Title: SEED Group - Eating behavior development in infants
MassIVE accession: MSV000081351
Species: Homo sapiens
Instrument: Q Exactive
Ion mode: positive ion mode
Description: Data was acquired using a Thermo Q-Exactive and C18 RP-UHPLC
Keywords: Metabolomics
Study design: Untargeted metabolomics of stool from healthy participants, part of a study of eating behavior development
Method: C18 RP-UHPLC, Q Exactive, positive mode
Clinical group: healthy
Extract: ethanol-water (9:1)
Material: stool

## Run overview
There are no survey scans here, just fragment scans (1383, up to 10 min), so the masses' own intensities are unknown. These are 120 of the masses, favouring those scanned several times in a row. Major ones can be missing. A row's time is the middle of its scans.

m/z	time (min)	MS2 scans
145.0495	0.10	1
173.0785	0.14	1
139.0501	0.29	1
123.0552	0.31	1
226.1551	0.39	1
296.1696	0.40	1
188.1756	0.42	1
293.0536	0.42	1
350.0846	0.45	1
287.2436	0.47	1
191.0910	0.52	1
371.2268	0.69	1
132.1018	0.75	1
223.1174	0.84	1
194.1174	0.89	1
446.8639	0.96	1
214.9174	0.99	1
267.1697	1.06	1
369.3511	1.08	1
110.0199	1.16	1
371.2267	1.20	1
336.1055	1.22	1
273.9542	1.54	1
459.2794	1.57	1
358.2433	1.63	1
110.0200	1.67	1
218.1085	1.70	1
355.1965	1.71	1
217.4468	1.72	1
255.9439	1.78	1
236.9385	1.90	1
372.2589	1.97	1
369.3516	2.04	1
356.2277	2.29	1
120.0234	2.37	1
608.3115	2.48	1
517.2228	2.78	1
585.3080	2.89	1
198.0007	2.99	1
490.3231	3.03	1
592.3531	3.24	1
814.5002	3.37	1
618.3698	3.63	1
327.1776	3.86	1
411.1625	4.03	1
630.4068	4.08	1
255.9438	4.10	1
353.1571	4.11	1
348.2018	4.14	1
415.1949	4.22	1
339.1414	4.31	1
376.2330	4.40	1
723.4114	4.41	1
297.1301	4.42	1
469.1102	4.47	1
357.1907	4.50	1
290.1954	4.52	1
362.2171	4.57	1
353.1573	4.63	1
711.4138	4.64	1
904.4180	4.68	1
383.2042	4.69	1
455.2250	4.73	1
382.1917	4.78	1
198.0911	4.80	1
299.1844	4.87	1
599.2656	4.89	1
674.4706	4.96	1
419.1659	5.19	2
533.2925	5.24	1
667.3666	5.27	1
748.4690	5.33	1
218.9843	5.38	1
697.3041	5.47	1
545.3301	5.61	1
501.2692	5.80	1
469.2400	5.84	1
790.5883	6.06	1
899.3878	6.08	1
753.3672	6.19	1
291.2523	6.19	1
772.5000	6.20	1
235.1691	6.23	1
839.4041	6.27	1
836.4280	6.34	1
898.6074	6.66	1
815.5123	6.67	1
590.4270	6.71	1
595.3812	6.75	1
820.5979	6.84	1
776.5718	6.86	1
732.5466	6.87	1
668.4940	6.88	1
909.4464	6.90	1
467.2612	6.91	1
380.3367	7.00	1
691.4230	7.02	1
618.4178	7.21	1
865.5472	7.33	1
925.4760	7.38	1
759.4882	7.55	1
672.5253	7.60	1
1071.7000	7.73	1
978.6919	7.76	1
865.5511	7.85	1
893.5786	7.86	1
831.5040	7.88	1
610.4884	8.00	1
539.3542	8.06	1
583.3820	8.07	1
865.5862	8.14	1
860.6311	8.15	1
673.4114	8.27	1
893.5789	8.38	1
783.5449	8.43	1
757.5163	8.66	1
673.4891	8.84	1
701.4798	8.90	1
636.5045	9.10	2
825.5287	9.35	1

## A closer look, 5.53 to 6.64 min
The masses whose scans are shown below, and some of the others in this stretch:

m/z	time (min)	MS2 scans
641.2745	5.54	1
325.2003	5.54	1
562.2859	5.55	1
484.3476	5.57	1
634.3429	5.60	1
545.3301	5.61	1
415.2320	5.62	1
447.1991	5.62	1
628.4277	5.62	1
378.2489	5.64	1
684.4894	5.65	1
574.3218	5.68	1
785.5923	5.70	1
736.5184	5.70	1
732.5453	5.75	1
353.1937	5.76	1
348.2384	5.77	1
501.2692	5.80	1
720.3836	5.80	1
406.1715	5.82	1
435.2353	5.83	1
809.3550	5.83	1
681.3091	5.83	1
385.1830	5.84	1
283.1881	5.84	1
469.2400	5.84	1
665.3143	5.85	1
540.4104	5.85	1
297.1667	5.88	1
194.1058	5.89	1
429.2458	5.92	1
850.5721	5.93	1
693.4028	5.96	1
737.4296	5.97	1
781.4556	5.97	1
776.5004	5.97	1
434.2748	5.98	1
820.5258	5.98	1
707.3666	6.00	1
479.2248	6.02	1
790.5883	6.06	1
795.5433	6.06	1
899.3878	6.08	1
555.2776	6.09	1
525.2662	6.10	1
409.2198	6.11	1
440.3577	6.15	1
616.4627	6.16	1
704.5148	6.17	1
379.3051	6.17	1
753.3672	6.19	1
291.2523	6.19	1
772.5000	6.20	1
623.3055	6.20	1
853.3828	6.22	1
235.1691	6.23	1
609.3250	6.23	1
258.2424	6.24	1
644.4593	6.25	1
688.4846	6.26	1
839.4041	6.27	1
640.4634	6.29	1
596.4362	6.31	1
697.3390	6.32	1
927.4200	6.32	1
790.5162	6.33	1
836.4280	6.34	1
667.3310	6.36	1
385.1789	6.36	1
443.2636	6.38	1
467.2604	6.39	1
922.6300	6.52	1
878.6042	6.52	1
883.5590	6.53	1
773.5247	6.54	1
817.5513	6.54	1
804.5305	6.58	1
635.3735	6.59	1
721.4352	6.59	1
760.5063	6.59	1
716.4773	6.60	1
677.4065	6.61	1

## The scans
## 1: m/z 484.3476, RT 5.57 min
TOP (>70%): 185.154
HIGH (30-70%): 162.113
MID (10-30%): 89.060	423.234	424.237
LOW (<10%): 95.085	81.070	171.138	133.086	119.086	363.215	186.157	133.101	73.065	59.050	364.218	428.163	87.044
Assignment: The ion is C23H50NO9+. Class: Fatty Acyls.
Peaks:
- m/z 185.154 C11H21O2+
- m/z 171.138 C10H19O2+
- m/z 162.113 C7H16NO3+
- m/z 119.086 C9H11+
- m/z 95.085 C7H11+
- m/z 89.060 C4H9O2+
- m/z 87.044 C4H7O2+
- m/z 81.070 C6H9+
- m/z 73.065 C4H9O+
- m/z 59.050 C3H7O+

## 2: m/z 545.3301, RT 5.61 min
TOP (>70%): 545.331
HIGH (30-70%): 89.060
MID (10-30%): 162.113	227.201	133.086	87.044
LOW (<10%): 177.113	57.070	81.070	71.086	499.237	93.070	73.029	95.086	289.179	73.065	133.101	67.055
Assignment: Best ion formula, uncertain: C26H50NaO10+. This ion alone may not settle the call.
Peaks:
- m/z 545.331 C26H50NaO10+ (precursor)
- m/z 289.179 C18H25O3+
- m/z 227.201 C14H27O2+
- m/z 177.113 C8H17O4+
- m/z 95.086 C7H11+
- m/z 93.070 C7H9+
- m/z 89.060 C4H9O2+
- m/z 87.044 C4H7O2+
- m/z 81.070 C6H9+
- m/z 73.065 C4H9O+
- m/z 73.029 C3H5O2+
- m/z 71.086 C5H11+
- m/z 67.055 C5H7+
- m/z 57.070 C4H9+

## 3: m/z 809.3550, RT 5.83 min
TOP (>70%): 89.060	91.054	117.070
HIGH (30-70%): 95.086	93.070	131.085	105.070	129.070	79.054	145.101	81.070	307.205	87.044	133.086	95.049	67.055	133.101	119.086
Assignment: Small ions: 145.101 C11H13+, 131.085 C10H11+, 129.070 C10H9+, 119.086 C9H11+, 117.070 C9H9+, 105.070 C8H9+, 95.086 C7H11+, 95.049 C6H7O+, 93.070 C7H9+, 91.054 C7H7+, 89.060 C4H9O2+, 87.044 C4H7O2+, 81.070 C6H9+, 79.054 C6H7+, 67.055 C5H7+. Possible markers: 91.054 (benzyl or tropylium), 89.060 (polyethylene glycol unit).

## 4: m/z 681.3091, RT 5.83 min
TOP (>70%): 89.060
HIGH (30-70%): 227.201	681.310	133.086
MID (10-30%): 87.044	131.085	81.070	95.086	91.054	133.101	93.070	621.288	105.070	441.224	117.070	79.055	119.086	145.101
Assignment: Neutral losses: C2H4O2 to 621.288. Small ions: 145.101 C11H13+, 131.085 C10H11+, 119.086 C9H11+, 117.070 C9H9+, 105.070 C8H9+, 95.086 C7H11+, 93.070 C7H9+, 91.054 C7H7+, 89.060 C4H9O2+, 87.044 C4H7O2+, 81.070 C6H9+, 79.055 C6H7+. Possible markers: 91.054 (benzyl or tropylium), 89.060 (polyethylene glycol unit). Ranked ion formulas (unconfirmed): C32H50NaO14+, score 0.16.

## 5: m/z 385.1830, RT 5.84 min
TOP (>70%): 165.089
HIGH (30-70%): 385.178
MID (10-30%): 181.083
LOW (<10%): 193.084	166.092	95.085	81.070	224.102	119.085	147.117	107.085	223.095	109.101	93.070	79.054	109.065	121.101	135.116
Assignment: Ranked ion formulas (unconfirmed): C17H30NaO8+, score 0.29.

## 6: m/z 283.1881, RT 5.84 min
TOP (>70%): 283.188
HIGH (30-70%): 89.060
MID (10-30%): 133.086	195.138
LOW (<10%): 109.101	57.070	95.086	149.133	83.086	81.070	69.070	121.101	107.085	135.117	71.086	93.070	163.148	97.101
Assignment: Likely formula C14H28O4 ([M+Na]+, ion C14H28NaO4+).
Peaks:
- m/z 283.188 C14H28NaO4+ (precursor)
- m/z 195.138 C12H19O2+
- m/z 163.148 C12H19+
- m/z 149.133 C11H17+
- m/z 135.117 C10H15+
- m/z 121.101 C9H13+
- m/z 109.101 C8H13+
- m/z 107.085 C8H11+
- m/z 97.101 C7H13+
- m/z 95.086 C7H11+
- m/z 93.070 C7H9+
- m/z 83.086 C6H11+
- m/z 81.070 C6H9+
- m/z 71.086 C5H11+
- m/z 69.070 C5H9+
- m/z 57.070 C4H9+

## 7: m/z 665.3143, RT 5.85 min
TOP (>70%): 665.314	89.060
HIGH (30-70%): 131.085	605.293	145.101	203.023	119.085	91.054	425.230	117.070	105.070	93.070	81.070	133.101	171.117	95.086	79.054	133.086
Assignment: Likely formula C32H50O13 ([M+Na]+, ion C32H50NaO13+). This ion alone may not settle the call.
Peaks:
- m/z 665.314 C32H50NaO13+ (precursor)
- m/z 605.293 C30H46NaO11+ (loss of C2H4O2)
- m/z 425.230 C24H34NaO5+
- m/z 171.117 C13H15+
- m/z 145.101 C11H13+
- m/z 131.085 C10H11+
- m/z 119.085 C9H11+
- m/z 117.070 C9H9+
- m/z 105.070 C8H9+
- m/z 95.086 C7H11+
- m/z 93.070 C7H9+
- m/z 91.054 C7H7+
- m/z 89.060 C4H9O2+
- m/z 81.070 C6H9+
- m/z 79.054 C6H7+

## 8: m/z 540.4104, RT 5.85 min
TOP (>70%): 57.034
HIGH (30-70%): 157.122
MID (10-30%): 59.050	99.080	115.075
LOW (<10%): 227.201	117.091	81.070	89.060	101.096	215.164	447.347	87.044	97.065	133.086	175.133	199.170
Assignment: Likely formula C27H54O9 ([M+NH4]+, ion C27H58NO9+). Class: Organooxygen compounds.
Peaks:
- m/z 227.201 C14H27O2+
- m/z 215.164 C12H23O3+
- m/z 157.122 C9H17O2+
- m/z 117.091 C6H13O2+
- m/z 115.075 C6H11O2+
- m/z 101.096 C6H13O+
- m/z 99.080 C6H11O+
- m/z 89.060 C4H9O2+
- m/z 81.070 C6H9+
- m/z 59.050 C3H7O+
- m/z 57.034 C3H5O+
Chance of each structure for C27H54O9 [M+NH4]+:
- 0.19 C=CCOCC(C)OCC(C)OCC(C)OCC(C)OCC(C)OCC(C)OCC(C)OCC(C)O (in silico)
- 0.03 C=CCOC(C)COC(C)COC(C)COC(C)COC(C)COC(C)COC(C)COC(C)CO (in silico)
- 0.78 other

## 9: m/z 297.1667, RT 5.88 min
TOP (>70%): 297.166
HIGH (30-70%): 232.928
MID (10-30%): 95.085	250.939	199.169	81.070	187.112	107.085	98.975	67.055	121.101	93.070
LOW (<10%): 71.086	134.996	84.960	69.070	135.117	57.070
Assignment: Likely inorganic or metal-containing ion. A better scan would help confirm this.

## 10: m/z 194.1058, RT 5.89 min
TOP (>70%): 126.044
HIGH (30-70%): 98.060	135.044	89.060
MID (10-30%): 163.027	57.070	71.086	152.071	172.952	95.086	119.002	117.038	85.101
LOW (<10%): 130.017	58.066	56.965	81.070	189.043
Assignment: Neutral losses: C5H8 to 126.044. Small ions: 152.071 C8H10NO2+, 85.101 C6H13+, 71.086 C5H11+, 58.066 C3H8N+, 57.070 C4H9+.

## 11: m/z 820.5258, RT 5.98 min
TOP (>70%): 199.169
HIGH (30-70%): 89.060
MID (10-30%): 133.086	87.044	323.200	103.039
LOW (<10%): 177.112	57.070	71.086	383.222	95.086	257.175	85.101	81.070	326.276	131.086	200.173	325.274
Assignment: Small ions: 131.086 C10H11+, 103.039 C4H7O3+, 95.086 C7H11+, 89.060 C4H9O2+, 87.044 C4H7O2+, 85.101 C6H13+, 81.070 C6H9+, 71.086 C5H11+, 57.070 C4H9+. Possible markers: 89.060 (polyethylene glycol unit).

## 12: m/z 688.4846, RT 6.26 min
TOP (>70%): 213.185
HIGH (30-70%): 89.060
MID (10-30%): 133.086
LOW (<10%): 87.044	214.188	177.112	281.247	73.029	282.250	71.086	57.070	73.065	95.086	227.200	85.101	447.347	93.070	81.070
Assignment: Likely formula C33H66O13 ([M+NH4]+, ion C33H70NO13+).
Peaks:
- m/z 281.247 C18H33O2+
- m/z 213.185 C13H25O2+
- m/z 177.112 C8H17O4+
- m/z 89.060 C4H9O2+
- m/z 87.044 C4H7O2+
- m/z 73.029 C3H5O2+
- m/z 71.086 C5H11+
Chance of each structure for C33H66O13 [M+NH4]+:
- 0.19 CCCCCCCCCCC(=O)OCCOCCOCCOCCOCCOCCOCCOCCOCCOCCOCCO (in silico)
- 0.81 other

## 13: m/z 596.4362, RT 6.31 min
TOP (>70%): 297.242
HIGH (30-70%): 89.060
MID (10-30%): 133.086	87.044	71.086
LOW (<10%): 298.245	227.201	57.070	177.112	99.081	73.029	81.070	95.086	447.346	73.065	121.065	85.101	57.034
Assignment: Likely formula C30H58O10 ([M+NH4]+, ion C30H62NO10+).
Peaks:
- m/z 297.242 C18H33O3+
- m/z 227.201 C14H27O2+
- m/z 177.112 C8H17O4+
- m/z 99.081 C6H11O+
- m/z 89.060 C4H9O2+
- m/z 87.044 C4H7O2+
- m/z 73.029 C3H5O2+
- m/z 71.086 C5H11+
- m/z 57.070 C4H9+

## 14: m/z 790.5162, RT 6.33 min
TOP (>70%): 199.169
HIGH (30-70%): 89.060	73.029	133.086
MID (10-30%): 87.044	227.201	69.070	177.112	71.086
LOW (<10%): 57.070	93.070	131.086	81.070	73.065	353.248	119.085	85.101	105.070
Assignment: Likely formula C37H72O16 ([M+NH4]+, ion C37H76NO16+).
Peaks:
- m/z 353.248 C24H33O2+
- m/z 227.201 C14H27O2+
- m/z 199.169 C12H23O2+
- m/z 177.112 C8H17O4+
- m/z 131.086 C10H11+
- m/z 119.085 C9H11+
- m/z 105.070 C8H9+
- m/z 93.070 C7H9+
- m/z 89.060 C4H9O2+
- m/z 87.044 C4H7O2+
- m/z 85.101 C6H13+
- m/z 81.070 C6H9+
- m/z 73.065 C4H9O+
- m/z 73.029 C3H5O2+
- m/z 71.086 C5H11+
- m/z 69.070 C5H9+
- m/z 57.070 C4H9+
Chance of each structure for C37H72O16 [M+NH4]+:
- 0.12 CCCCCCCCCC(=O)OCCOCCOCCOCCOCCOCCOCCOCCOCCOCCOCCOCCOCC(=O)OC
- 0.10 CCCCCCCCCC(=O)OCCOCCOCCOCCOCCOCCOCCOCCOCCOCCOCCOCCOCCC(=O)O
- 0.78 other

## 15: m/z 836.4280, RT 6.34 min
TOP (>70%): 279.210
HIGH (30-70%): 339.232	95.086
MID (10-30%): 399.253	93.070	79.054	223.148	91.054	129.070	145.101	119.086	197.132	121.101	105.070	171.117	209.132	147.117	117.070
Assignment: Small ions: 171.117 C13H15+, 147.117 C11H15+, 145.101 C11H13+, 129.070 C10H9+, 121.101 C9H13+, 119.086 C9H11+, 117.070 C9H9+, 105.070 C8H9+, 95.086 C7H11+, 93.070 C7H9+, 91.054 C7H7+, 79.054 C6H7+. Possible markers: 91.054 (benzyl or tropylium).

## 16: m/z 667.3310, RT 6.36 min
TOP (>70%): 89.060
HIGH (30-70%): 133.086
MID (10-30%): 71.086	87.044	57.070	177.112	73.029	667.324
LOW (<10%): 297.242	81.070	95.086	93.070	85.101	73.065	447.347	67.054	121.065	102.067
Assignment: Small ions: 121.065 C8H9O+, 95.086 C7H11+, 93.070 C7H9+, 89.060 C4H9O2+, 87.044 C4H7O2+, 85.101 C6H13+, 81.070 C6H9+, 73.065 C4H9O+, 73.029 C3H5O2+, 71.086 C5H11+, 67.054 C5H7+, 57.070 C4H9+. Possible markers: 89.060 (polyethylene glycol unit). Ranked ion formulas (unconfirmed): C34H51O13+, score 0.34.

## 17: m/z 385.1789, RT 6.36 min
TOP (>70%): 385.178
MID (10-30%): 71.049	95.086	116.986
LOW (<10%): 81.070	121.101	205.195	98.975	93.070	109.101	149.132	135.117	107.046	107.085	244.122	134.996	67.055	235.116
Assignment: Best ion formula, uncertain: C21H30KO4+.
Peaks:
- m/z 385.178 C21H30KO4+ (precursor)
- m/z 244.122 C14H21KO+•
- m/z 205.195 C15H25+
- m/z 149.132 C11H17+
- m/z 135.117 C10H15+
- m/z 121.101 C9H13+
- m/z 109.101 C8H13+
- m/z 107.085 C8H11+
- m/z 95.086 C7H11+
- m/z 93.070 C7H9+
- m/z 81.070 C6H9+
- m/z 71.049 C4H7O+
- m/z 67.055 C5H7+

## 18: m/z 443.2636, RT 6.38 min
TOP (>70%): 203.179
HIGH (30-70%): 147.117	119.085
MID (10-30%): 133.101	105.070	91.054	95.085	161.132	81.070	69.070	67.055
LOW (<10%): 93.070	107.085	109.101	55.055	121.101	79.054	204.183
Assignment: Likely formula C23H38O8 ([M+H]+, ion C23H39O8+).
Peaks:
- m/z 203.179 C15H23+
- m/z 161.132 C12H17+
- m/z 147.117 C11H15+
- m/z 121.101 C9H13+
- m/z 119.085 C9H11+
- m/z 109.101 C8H13+
- m/z 107.085 C8H11+
- m/z 105.070 C8H9+
- m/z 95.085 C7H11+
- m/z 93.070 C7H9+
- m/z 91.054 C7H7+
- m/z 81.070 C6H9+
- m/z 79.054 C6H7+
- m/z 69.070 C5H9+
- m/z 67.055 C5H7+
- m/z 55.055 C4H7+
Chance of each structure for C23H38O8 [M+H]+:
- 0.20 Cochliobolin E, CC(=O)OCC1C2C(COC3OC(CO)C(O)C(O)C3O)=C(C)C1(C)CCC2C(C)C
- 0.80 other

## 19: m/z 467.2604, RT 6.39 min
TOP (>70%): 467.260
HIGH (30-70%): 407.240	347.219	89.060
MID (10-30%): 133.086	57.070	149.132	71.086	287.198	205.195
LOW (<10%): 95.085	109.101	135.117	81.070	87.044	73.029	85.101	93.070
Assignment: Likely formula C23H40O8 ([M+Na]+, ion C23H40NaO8+).
Peaks:
- m/z 467.260 C23H40NaO8+ (precursor)
- m/z 407.240 C21H36NaO6+ (loss of C2H4O2)
- m/z 347.219 C19H32NaO4+
- m/z 287.198 C17H28NaO2+
- m/z 205.195 C15H25+
- m/z 149.132 C11H17+
- m/z 135.117 C10H15+
- m/z 109.101 C8H13+
- m/z 95.085 C7H11+
- m/z 93.070 C7H9+
- m/z 89.060 C4H9O2+
- m/z 87.044 C4H7O2+
- m/z 85.101 C6H13+
- m/z 81.070 C6H9+
- m/z 73.029 C3H5O2+
- m/z 71.086 C5H11+
- m/z 57.070 C4H9+

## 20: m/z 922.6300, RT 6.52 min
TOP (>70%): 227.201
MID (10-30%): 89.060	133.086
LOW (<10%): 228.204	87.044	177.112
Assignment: Tentatively CCCCCCCCCCCC(=O)OCCOCCOCCOCCOCCOCCOCCOCCOCCOCCOCCOCCOCCOCCOCCOCCO or a related isomer (C44H88O18, [M+NH4]+). Class: Fatty Acyls.
Peaks:
- m/z 227.201 C14H27O2+
- m/z 89.060 C4H9O2+
- m/z 87.044 C4H7O2+

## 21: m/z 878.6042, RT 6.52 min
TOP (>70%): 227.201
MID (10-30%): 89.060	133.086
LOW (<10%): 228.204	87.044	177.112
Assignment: Likely CCCCCCCCCCCC(=O)OCCOCCOCCOCCOCCOCCOCCOCCOCCOCCOCCOCCOCCOCCOCCO or a close isomer (C42H84O17, [M+NH4]+). Class: Fatty Acyls.
Peaks:
- m/z 227.201 C14H27O2+
- m/z 89.060 C4H9O2+
- m/z 87.044 C4H7O2+

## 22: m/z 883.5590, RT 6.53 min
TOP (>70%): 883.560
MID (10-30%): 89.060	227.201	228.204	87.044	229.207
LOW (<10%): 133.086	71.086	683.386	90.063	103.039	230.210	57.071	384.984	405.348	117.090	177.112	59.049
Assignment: Appears at about the same time as scan 21, and the two masses fit one molecule, C42H84O17, as [M+NH4]+ there and [M+Na]+ here. Tentatively CCCCCCCCCCCC(=O)OCCOCCOCCOCCOCCOCCOCCOCCOCCOCCOCCOCCOCCOCCOCCO or a related isomer (C42H84O17, [M+Na]+).
Peaks:
- m/z 883.560 C42H84NaO17+ (precursor)
- m/z 227.201 C14H27O2+
- m/z 177.112 C8H17O4+
- m/z 117.090 C6H13O2+
- m/z 103.039 C4H7O3+
- m/z 89.060 C4H9O2+
- m/z 87.044 C4H7O2+
- m/z 71.086 C5H11+
- m/z 59.049 C3H7O+
- m/z 57.071 C4H9+

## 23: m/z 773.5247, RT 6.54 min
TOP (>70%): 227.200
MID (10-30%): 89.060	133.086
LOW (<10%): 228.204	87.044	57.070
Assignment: Likely CCCCCCCCCCCC(=O)OCCOCCOCCOCCOCCOCCOCCOCCOCCOCCOCCOCCOCCO or a close isomer (C38H76O15, [M+H]+). Class: Fatty Acyls.
Peaks:
- m/z 227.200 C14H27O2+
- m/z 89.060 C4H9O2+

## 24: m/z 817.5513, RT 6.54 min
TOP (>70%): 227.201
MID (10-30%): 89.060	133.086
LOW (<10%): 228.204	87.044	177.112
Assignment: Tentatively CCCCCCCCCCCC(=O)OCCOCCOCCOCCOCCOCCOCCOCCOCCOCCOCCOCCOCCOCCO or a related isomer (C40H80O16, [M+H]+).
Peaks:
- m/z 227.201 C14H27O2+
- m/z 89.060 C4H9O2+

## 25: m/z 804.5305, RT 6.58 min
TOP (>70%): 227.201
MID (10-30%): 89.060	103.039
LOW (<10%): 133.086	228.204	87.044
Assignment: Tentatively CCCCCCCCCCCC(=O)OCCOCCOCCOCCOCCOCCOCCOCCOCCOCCOCCOCCOCC(=O)O or a related isomer (C38H74O16, [M+NH4]+). Class: Carboxylic acids and derivatives.
Peaks:
- m/z 227.201 C14H27O2+
- m/z 103.039 C4H7O3+
- m/z 89.060 C4H9O2+
- m/z 87.044 C4H7O2+

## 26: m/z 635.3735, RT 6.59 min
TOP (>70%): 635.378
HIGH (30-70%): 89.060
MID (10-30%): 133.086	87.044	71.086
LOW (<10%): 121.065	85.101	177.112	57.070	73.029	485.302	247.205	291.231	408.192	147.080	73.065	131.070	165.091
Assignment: Small ions: 165.091 C10H13O2+, 131.070 C6H11O3+, 121.065 C8H9O+, 89.060 C4H9O2+, 87.044 C4H7O2+, 85.101 C6H13+, 73.065 C4H9O+, 73.029 C3H5O2+, 71.086 C5H11+, 57.070 C4H9+. Possible markers: 89.060 (polyethylene glycol unit).

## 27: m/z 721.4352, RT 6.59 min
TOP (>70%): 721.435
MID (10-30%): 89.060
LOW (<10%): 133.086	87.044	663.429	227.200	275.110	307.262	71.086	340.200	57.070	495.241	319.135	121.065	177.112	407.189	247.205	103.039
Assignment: Likely CCCCCCCCCCCC(=O)OCCOCCOCCOCCOCCOCCOCCOCCOCCOCCOCC(=O)O or a close isomer (C34H66O14, [M+Na]+).
Peaks:
- m/z 721.435 C34H66NaO14+ (precursor)
- m/z 663.429 C32H64NaO12+ (loss of C2H2O2)
- m/z 495.241 C20H40NaO12+
- m/z 407.189 C16H32NaO10+
- m/z 307.262 C18H36NaO2+
- m/z 275.110 C10H20NaO7+
- m/z 247.205 C17H27O+
- m/z 227.200 C14H27O2+
- m/z 177.112 C8H17O4+
- m/z 121.065 C8H9O+
- m/z 103.039 C4H7O3+
- m/z 89.060 C4H9O2+
- m/z 87.044 C4H7O2+
- m/z 71.086 C5H11+
- m/z 57.070 C4H9+

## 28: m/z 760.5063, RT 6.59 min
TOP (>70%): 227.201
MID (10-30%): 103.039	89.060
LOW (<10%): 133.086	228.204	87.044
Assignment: Tentatively CCCCCCCCCCCC(=O)OCCOCCOCCOCCOCCOCCOCCOCCOCCOCCOCCOCC(=O)O or a related isomer (C36H70O15, [M+NH4]+). Class: Carboxylic acids and derivatives.
Peaks:
- m/z 227.201 C14H27O2+
- m/z 103.039 C4H7O3+
- m/z 89.060 C4H9O2+
- m/z 87.044 C4H7O2+

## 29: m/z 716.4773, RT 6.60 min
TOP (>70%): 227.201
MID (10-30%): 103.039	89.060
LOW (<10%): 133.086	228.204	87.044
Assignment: Appears at about the same time as scan 27, and the two masses fit one molecule, C34H66O14, as [M+Na]+ there and [M+NH4]+ here. Tentatively CCCCCCCCCCCC(=O)OCCOCCOCCOCCOCCOCCOCCOCCOCCOCCOCC(=O)O or a related isomer (C34H66O14, [M+NH4]+). Class: Carboxylic acids and derivatives.
Peaks:
- m/z 227.201 C14H27O2+
- m/z 103.039 C4H7O3+
- m/z 89.060 C4H9O2+
- m/z 87.044 C4H7O2+

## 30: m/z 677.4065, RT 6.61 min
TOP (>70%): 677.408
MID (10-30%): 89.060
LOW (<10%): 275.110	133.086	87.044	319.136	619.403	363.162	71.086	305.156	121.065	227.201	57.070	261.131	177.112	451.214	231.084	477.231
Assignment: Tentatively CCCCCCCCCCCC(=O)OCCOCCOCCOCCOCCOCCOCCOCCOCCOCC(=O)O or a related isomer (C32H62O13, [M+Na]+).
Peaks:
- m/z 677.408 C32H62NaO13+ (precursor)
- m/z 619.403 C30H60NaO11+ (loss of C2H2O2)
- m/z 477.231 C20H38NaO11+
- m/z 451.214 C18H36NaO11+
- m/z 363.162 C14H28NaO9+
- m/z 319.136 C12H24NaO8+
- m/z 275.110 C10H20NaO7+
- m/z 261.131 C10H22NaO6+
- m/z 231.084 C8H16NaO6+
- m/z 227.201 C14H27O2+
- m/z 177.112 C8H17O4+
- m/z 121.065 C8H9O+
- m/z 89.060 C4H9O2+
- m/z 87.044 C4H7O2+
- m/z 71.086 C5H11+
- m/z 57.070 C4H9+

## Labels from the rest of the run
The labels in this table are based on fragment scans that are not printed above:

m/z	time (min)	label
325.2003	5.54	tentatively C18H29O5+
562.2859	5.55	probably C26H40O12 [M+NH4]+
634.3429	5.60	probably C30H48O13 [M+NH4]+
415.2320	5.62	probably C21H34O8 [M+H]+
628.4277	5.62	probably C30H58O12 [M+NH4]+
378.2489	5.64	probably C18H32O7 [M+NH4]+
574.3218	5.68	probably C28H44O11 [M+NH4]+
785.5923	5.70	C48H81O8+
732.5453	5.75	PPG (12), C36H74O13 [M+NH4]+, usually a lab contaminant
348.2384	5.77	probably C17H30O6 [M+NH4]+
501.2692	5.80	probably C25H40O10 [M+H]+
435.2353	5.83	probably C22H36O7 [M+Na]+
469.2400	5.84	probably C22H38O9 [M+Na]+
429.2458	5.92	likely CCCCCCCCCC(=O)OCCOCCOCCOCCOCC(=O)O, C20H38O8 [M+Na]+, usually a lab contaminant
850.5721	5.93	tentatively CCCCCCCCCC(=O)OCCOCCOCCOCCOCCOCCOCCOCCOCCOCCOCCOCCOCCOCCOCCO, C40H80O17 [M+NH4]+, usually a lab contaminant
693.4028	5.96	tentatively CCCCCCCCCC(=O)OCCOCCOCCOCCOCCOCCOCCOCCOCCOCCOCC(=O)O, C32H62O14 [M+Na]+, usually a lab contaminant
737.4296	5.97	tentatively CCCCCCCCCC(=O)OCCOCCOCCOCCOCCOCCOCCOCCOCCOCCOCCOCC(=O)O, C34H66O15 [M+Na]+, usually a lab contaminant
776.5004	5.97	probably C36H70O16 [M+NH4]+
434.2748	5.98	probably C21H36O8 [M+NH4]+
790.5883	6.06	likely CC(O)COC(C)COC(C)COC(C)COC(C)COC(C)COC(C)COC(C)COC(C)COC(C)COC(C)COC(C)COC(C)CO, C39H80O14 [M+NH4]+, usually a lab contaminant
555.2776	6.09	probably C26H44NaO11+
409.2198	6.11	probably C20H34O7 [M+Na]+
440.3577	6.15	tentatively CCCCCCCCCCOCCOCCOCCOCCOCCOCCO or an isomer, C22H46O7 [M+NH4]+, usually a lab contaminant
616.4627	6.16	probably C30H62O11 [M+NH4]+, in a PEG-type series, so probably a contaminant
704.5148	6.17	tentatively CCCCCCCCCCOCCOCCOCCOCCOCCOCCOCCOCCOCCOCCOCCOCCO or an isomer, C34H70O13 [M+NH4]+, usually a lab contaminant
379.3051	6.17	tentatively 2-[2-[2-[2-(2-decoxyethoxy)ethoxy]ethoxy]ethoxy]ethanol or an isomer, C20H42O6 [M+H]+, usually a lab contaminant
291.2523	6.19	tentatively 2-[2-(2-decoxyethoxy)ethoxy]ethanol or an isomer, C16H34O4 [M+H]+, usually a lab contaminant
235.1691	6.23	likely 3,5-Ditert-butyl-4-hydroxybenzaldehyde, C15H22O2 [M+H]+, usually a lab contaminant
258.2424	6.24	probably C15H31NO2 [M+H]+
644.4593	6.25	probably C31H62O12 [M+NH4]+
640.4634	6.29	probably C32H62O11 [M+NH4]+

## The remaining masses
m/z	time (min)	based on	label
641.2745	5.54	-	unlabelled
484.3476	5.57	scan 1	C23H50NO9+
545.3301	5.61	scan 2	tentatively C26H50NaO10+
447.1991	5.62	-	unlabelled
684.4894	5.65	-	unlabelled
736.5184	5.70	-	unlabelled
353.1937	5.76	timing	probably [M+Na]+ of the molecule that gives 348.2384 (C17H30O6)
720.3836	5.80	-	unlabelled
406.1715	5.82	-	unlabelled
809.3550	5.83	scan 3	unlabelled
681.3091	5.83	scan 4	unlabelled
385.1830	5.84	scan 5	unlabelled
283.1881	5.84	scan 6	probably C14H28O4 [M+Na]+
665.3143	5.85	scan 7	probably C32H50O13 [M+Na]+
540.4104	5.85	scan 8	probably C27H54O9 [M+NH4]+
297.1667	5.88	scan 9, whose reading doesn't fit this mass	unlabelled
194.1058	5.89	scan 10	unlabelled
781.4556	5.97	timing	probably [M+Na]+ of the molecule that gives 776.5004 (C36H70O16)
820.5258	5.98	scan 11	unlabelled
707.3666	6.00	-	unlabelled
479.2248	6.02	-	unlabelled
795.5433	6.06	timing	probably [M+Na]+ of the molecule that gives 790.5883 (C39H80O14), usually a lab contaminant
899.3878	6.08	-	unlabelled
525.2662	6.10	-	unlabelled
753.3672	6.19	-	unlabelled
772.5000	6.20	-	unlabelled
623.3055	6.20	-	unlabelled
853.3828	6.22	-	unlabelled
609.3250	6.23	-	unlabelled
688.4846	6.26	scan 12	probably C33H66O13 [M+NH4]+
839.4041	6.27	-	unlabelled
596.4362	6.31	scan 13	probably C30H58O10 [M+NH4]+
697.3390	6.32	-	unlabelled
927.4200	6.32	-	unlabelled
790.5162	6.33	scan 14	probably C37H72O16 [M+NH4]+
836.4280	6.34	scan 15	unlabelled
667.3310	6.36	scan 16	unlabelled
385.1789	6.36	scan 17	tentatively C21H30KO4+
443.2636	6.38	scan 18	probably C23H38O8 [M+H]+
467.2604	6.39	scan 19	probably C23H40O8 [M+Na]+
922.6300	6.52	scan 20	tentatively CCCCCCCCCCCC(=O)OCCOCCOCCOCCOCCOCCOCCOCCOCCOCCOCCOCCOCCOCCOCCOCCO or an isomer, C44H88O18 [M+NH4]+, usually a lab contaminant
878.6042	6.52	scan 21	likely CCCCCCCCCCCC(=O)OCCOCCOCCOCCOCCOCCOCCOCCOCCOCCOCCOCCOCCOCCOCCO or an isomer, C42H84O17 [M+NH4]+, usually a lab contaminant
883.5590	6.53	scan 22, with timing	probably [M+Na]+ of the molecule that gives 878.6042 (C42H84O17), usually a lab contaminant
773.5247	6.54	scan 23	likely CCCCCCCCCCCC(=O)OCCOCCOCCOCCOCCOCCOCCOCCOCCOCCOCCOCCOCCO or an isomer, C38H76O15 [M+H]+, usually a lab contaminant
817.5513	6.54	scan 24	tentatively CCCCCCCCCCCC(=O)OCCOCCOCCOCCOCCOCCOCCOCCOCCOCCOCCOCCOCCOCCO or an isomer, C40H80O16 [M+H]+, usually a lab contaminant
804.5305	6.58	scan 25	tentatively CCCCCCCCCCCC(=O)OCCOCCOCCOCCOCCOCCOCCOCCOCCOCCOCCOCCOCC(=O)O or an isomer, C38H74O16 [M+NH4]+, usually a lab contaminant
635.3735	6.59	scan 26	unlabelled
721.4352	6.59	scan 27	likely CCCCCCCCCCCC(=O)OCCOCCOCCOCCOCCOCCOCCOCCOCCOCCOCC(=O)O or an isomer, C34H66O14 [M+Na]+, usually a lab contaminant
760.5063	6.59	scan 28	tentatively CCCCCCCCCCCC(=O)OCCOCCOCCOCCOCCOCCOCCOCCOCCOCCOCCOCC(=O)O or an isomer, C36H70O15 [M+NH4]+, usually a lab contaminant
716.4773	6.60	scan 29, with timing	probably [M+NH4]+ of the molecule that gives 721.4352 (C34H66O14), usually a lab contaminant
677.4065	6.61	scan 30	tentatively CCCCCCCCCCCC(=O)OCCOCCOCCOCCOCCOCCOCCOCCOCCOCC(=O)O or an isomer, C32H62O13 [M+Na]+, usually a lab contaminant

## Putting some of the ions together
- At 5.77 min, 2 masses probably come from one molecule, C17H30O6: 348.2384 [M+NH4]+ and 353.1937 [M+Na]+.
- At 5.97 min, 2 masses probably come from one molecule, C36H70O16: 776.5004 [M+NH4]+ and 781.4556 [M+Na]+.
- At 6.06 min, 2 masses probably come from one molecule, likely CC(O)COC(C)COC(C)COC(C)COC(C)COC(C)COC(C)COC(C)COC(C)COC(C)COC(C)COC(C)COC(C)CO (C39H80O14), usually a lab contaminant: 790.5883 [M+NH4]+ and 795.5433 [M+Na]+.
- At 6.52 min, 2 masses probably come from one molecule, likely CCCCCCCCCCCC(=O)OCCOCCOCCOCCOCCOCCOCCOCCOCCOCCOCCOCCOCCOCCOCCO or an isomer (C42H84O17), usually a lab contaminant: 878.6042 [M+NH4]+ and 883.5590 [M+Na]+.
- At 6.59 min, 2 masses probably come from one molecule, likely CCCCCCCCCCCC(=O)OCCOCCOCCOCCOCCOCCOCCOCCOCCOCCOCC(=O)O or an isomer (C34H66O14), usually a lab contaminant: 721.4352 [M+Na]+ and 716.4773 [M+NH4]+.